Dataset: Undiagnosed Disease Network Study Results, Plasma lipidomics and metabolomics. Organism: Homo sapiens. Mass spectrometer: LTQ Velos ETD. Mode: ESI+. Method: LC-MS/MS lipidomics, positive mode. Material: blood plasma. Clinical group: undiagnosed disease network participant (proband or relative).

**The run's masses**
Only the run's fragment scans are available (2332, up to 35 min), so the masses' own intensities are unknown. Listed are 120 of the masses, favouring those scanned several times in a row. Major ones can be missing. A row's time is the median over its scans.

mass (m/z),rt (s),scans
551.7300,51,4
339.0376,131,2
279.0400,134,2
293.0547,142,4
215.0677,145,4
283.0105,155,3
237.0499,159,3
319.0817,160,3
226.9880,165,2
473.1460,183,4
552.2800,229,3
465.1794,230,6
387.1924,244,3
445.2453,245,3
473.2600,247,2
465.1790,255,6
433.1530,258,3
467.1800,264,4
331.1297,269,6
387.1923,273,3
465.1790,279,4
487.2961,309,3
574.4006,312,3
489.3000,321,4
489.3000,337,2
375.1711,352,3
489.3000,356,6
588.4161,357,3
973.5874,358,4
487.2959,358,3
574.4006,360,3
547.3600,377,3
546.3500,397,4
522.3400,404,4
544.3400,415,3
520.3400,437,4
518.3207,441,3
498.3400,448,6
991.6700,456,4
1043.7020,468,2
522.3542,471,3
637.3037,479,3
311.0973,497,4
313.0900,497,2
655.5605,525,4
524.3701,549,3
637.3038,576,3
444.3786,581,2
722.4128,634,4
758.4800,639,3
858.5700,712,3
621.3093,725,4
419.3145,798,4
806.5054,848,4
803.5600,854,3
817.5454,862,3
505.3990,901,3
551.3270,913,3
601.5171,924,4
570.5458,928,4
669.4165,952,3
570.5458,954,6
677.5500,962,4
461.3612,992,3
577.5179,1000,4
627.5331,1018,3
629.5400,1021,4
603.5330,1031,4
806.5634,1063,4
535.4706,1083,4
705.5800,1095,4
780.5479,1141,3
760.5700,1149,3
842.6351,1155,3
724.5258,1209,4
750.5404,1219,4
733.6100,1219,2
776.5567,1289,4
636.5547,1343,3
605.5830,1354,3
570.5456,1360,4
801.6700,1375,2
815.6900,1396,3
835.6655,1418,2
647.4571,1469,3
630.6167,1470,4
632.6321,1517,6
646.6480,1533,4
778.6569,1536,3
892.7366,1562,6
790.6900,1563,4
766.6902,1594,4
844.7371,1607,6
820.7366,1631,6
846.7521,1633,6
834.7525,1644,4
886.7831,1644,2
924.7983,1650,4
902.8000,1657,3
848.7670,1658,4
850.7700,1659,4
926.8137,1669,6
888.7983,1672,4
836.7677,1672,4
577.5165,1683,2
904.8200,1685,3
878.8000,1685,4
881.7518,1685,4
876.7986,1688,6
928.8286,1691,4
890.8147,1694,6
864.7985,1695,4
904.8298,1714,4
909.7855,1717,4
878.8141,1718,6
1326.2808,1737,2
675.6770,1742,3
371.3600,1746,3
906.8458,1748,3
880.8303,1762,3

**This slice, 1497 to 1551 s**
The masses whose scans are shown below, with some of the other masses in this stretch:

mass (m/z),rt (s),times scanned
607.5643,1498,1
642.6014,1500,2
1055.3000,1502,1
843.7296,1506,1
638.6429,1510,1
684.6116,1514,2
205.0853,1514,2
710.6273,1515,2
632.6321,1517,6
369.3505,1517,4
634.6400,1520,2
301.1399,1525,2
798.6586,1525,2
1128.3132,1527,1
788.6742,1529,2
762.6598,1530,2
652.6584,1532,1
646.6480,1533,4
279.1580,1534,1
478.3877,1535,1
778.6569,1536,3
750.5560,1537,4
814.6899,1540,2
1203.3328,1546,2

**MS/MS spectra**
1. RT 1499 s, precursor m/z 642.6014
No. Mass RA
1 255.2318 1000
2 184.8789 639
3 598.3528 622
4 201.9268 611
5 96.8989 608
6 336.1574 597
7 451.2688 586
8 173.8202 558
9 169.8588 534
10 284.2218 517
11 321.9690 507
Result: Ion formula C39H80NO5+; adduct and structure open.

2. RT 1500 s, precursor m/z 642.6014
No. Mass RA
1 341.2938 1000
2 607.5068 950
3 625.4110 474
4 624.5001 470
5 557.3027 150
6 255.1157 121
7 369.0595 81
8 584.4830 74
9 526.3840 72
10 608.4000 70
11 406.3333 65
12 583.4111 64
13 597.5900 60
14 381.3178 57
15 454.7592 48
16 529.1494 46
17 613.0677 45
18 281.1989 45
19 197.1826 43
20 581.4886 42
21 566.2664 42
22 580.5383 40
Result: Tentative composition C39H80NO5+.

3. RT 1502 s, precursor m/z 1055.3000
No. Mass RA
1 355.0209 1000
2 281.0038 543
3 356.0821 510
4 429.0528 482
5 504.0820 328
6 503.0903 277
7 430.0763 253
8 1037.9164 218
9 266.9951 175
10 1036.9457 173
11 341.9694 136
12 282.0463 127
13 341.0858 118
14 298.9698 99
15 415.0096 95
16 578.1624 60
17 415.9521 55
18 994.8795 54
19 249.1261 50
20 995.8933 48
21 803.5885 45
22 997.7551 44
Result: Likely siloxane background ion. A better scan would help confirm this.

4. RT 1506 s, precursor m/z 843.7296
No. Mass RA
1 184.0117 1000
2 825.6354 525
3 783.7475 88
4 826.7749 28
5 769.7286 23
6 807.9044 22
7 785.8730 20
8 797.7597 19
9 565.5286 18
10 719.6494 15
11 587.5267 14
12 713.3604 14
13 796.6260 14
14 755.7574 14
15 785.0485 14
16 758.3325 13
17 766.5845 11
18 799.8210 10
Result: Tentative composition C49H100N2O6P+. A better scan would help confirm this.

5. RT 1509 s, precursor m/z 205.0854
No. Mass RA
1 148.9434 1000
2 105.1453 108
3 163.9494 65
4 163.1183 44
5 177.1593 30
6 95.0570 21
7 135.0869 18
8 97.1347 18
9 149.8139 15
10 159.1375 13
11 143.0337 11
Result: Ion formula C12H13O3+; adduct and structure open. May be an in-source fragment. Some main peaks are unassigned, so the spectrum may be mixed.

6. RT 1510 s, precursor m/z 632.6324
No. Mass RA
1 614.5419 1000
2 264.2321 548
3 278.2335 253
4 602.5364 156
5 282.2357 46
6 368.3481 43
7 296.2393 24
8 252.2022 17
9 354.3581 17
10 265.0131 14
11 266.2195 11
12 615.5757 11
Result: Ion formula C42H82NO2+; adduct and structure open. A better scan would help confirm this. Some main peaks are unassigned, so the spectrum may be mixed.

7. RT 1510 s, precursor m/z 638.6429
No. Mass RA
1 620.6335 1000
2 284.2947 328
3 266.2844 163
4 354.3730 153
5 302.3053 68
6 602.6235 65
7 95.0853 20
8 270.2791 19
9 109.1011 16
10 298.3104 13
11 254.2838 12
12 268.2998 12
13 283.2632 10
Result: Likely the lipid Cer 41:0;O2 (C41H83NO3, [M+H]+).
Peaks: m/z 266.2844 C18H36N+; m/z 284.2947 C18H38NO+; m/z 302.3053 C18H40NO2+; m/z 354.3730 C23H48NO+; m/z 602.6235 C41H80NO+ loss of 2 H2O; m/z 620.6335 C41H82NO2+ loss of H2O

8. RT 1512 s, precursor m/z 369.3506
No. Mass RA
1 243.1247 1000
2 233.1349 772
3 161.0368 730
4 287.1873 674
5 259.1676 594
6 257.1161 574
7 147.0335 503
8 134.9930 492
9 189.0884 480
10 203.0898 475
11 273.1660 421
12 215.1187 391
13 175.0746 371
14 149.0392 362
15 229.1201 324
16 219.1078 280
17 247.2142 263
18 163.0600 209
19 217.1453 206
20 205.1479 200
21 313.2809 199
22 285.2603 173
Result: Ion formula C27H45+; adduct and structure open. A better scan would help confirm this. Some main peaks are unassigned, so the spectrum may be mixed.

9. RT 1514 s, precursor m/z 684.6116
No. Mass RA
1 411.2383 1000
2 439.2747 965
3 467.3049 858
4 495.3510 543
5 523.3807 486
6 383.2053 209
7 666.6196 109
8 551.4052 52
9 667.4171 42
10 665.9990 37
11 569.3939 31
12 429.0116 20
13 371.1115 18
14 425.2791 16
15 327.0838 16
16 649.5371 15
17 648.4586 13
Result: Ion formula C41H82NO6+; adduct and structure open. A better scan would help confirm this. Some main peaks are unassigned, so the spectrum may be mixed.

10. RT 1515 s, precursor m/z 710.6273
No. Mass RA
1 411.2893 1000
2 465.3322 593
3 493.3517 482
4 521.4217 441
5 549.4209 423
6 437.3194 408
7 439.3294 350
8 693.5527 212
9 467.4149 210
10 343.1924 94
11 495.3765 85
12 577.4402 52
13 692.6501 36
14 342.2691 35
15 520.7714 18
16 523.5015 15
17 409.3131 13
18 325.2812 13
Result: Ion formula C43H84NO6+; adduct and structure open. A better scan would help confirm this. Some main peaks are unassigned, so the spectrum may be mixed.

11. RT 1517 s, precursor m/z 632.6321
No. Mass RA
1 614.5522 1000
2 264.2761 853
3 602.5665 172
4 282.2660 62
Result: Tentative composition C42H82NO2+. A better scan would help confirm this. Some main peaks are unassigned, so the spectrum may be mixed.

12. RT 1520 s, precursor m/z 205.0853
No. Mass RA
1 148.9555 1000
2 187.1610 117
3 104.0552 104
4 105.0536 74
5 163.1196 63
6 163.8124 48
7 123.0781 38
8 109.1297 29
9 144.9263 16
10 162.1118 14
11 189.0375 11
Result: Tentative composition C12H13O3+. A better scan would help confirm this. Some main peaks are unassigned, so the spectrum may be mixed.

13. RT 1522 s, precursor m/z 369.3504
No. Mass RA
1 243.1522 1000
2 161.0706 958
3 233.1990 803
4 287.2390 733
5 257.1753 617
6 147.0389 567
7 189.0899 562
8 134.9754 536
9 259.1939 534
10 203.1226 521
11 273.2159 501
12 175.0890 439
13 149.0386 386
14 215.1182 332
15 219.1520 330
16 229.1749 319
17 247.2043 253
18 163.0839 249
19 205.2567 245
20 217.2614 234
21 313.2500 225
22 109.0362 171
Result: Ion formula C27H45+; adduct and structure open. A better scan would help confirm this. Some main peaks are unassigned, so the spectrum may be mixed.

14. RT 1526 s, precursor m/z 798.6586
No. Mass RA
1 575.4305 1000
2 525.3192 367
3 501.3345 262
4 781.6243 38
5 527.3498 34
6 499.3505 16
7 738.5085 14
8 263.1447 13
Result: Tentative composition C50H88NO6+.
Peaks: m/z 575.4305 C35H59O6+

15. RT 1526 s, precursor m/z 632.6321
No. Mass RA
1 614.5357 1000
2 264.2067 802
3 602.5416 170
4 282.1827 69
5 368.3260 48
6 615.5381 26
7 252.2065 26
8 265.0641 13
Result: Ion formula C42H82NO2+; adduct and structure open. A better scan would help confirm this. Some main peaks are unassigned, so the spectrum may be mixed.

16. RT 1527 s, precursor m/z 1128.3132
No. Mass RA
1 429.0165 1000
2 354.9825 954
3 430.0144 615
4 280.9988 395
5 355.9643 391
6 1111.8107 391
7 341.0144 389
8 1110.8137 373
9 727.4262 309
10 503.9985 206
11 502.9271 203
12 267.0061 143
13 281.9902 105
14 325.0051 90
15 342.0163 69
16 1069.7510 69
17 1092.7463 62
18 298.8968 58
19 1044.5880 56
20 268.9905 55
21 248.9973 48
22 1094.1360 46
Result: Likely siloxane background ion. A better scan would help confirm this.

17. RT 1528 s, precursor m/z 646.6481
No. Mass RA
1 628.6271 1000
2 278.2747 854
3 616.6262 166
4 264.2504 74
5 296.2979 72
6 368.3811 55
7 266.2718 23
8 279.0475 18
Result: Tentative composition C43H84NO2+. A better scan would help confirm this. Some main peaks are unassigned, so the spectrum may be mixed.

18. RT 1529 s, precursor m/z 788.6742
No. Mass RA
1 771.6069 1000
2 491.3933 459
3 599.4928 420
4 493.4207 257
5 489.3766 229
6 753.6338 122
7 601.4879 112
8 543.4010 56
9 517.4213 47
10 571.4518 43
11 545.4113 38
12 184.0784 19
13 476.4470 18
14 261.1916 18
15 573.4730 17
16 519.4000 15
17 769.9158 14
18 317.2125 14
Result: Ion formula C49H90NO6+; adduct and structure open.

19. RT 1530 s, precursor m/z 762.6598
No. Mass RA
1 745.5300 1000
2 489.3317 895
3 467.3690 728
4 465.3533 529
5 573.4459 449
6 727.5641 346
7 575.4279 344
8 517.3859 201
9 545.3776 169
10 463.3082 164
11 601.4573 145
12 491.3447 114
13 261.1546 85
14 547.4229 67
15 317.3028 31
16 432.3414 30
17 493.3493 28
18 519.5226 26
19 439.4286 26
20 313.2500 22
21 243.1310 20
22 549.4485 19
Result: Ion formula C47H88NO6+; adduct and structure open. A better scan would help confirm this. Some main peaks are unassigned, so the spectrum may be mixed.

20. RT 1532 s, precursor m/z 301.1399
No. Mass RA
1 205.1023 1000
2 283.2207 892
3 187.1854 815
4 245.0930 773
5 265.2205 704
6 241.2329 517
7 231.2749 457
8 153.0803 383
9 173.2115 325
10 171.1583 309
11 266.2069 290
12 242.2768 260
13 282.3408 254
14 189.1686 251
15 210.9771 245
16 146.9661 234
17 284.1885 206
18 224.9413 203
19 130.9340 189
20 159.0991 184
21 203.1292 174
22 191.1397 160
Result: Tentative composition C16H22NaO4+. A better scan would help confirm this.

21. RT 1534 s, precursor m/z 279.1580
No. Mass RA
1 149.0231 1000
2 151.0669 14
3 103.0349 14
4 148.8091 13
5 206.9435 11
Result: Likely formula C16H22O4 ([M+H]+, ion C16H23O4+).
Peaks: m/z 149.0231 C8H5O3+ loss of C8H18O
Possible structures for C16H22O4 [M+H]+ (probability): Dibutyl phthalate, CCCCOC(=O)c1ccccc1C(=O)OCCCC, p=27%; Diisobutyl phthalate, CC(C)COC(=O)c1ccccc1C(=O)OCC(C)C, p=7%; Octyl hydrogen phthalate, CCCCCCCCOC(=O)c1ccccc1C(=O)O, p=6%; something else, p=60%

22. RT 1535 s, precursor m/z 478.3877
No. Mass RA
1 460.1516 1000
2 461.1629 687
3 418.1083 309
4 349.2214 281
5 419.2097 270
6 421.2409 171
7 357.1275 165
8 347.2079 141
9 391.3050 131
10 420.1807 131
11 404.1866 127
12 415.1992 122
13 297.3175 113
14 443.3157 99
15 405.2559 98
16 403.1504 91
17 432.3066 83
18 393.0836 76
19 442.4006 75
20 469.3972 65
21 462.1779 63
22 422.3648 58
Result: Tentative composition C29H52NO4+. Some main peaks are unassigned, so the spectrum may be mixed.

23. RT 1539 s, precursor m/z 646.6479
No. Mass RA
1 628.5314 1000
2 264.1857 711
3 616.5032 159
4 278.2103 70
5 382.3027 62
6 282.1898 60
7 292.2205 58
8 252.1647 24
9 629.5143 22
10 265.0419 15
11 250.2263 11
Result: Ion formula C43H84NO2+; adduct and structure open. A better scan would help confirm this. Some main peaks are unassigned, so the spectrum may be mixed.

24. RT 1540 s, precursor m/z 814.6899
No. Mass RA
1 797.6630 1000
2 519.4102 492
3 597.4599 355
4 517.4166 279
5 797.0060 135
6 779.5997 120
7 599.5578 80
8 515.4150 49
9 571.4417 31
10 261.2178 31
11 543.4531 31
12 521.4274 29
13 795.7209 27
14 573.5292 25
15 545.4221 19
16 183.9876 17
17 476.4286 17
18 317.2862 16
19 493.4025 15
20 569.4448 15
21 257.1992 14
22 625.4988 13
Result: Ion formula C51H92NO6+; adduct and structure open. A better scan would help confirm this.

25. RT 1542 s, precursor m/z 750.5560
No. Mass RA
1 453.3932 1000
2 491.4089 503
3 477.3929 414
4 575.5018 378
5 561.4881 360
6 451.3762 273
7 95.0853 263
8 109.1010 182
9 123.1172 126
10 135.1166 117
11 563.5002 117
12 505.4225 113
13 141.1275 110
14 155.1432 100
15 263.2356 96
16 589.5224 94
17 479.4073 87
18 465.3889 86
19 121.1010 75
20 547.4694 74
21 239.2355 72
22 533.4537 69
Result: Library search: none. Formula: undetermined. Small ions: 155.1432 C10H19O+, 141.1275 C9H17O+, 135.1166 C10H15+, 123.1172 C9H15+, 121.1010 C9H13+, 109.1010 C8H13+, 95.0853 C7H11+.

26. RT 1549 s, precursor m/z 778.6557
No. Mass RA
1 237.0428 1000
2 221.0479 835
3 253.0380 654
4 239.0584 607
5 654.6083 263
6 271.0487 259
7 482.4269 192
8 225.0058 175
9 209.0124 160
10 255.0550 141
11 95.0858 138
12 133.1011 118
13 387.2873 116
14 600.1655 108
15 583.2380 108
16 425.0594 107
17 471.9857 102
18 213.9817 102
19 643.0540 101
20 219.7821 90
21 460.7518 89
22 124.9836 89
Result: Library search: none. Formula: undetermined. Small ions: 133.1011 C10H13+, 95.0858 C7H11+.

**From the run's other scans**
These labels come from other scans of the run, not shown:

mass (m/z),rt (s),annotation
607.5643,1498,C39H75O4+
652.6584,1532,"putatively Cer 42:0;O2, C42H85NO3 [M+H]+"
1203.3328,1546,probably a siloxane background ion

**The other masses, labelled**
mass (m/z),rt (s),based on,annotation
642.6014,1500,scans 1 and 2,probably C39H80NO5+
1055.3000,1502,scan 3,probably a siloxane background ion
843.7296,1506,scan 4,tentatively C49H100N2O6P+
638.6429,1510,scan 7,"likely Cer 41:0;O2, C41H83NO3 [M+H]+"
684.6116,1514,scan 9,probably C41H82NO6+ (the spectrum may be mixed)
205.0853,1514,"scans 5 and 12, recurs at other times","probably C12H13O3+ (the spectrum may be mixed) (perhaps background, or a peak's tail)"
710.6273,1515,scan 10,probably C43H84NO6+ (the spectrum may be mixed)
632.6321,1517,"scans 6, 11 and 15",probably C42H82NO2+ (the spectrum may be mixed)
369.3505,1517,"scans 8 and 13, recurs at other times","probably C27H45+ (the spectrum may be mixed) (perhaps background, or a peak's tail)"
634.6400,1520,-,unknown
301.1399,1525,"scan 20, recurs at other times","tentatively C16H22NaO4+ (perhaps background, or a peak's tail)"
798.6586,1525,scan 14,tentatively C50H88NO6+
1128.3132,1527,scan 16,probably a siloxane background ion
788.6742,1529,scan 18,probably C49H90NO6+
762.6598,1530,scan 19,probably C47H88NO6+ (the spectrum may be mixed)
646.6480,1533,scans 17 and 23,tentatively C43H84NO2+ (the spectrum may be mixed)
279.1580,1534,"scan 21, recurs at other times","probably C16H22O4 [M+H]+ (perhaps background, or a peak's tail)"
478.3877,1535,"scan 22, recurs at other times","tentatively C29H52NO4+ (the spectrum may be mixed) (perhaps background, or a peak's tail)"
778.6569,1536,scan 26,unknown
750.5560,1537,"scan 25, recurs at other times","unknown (perhaps background, or a peak's tail)"
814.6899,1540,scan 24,probably C51H92NO6+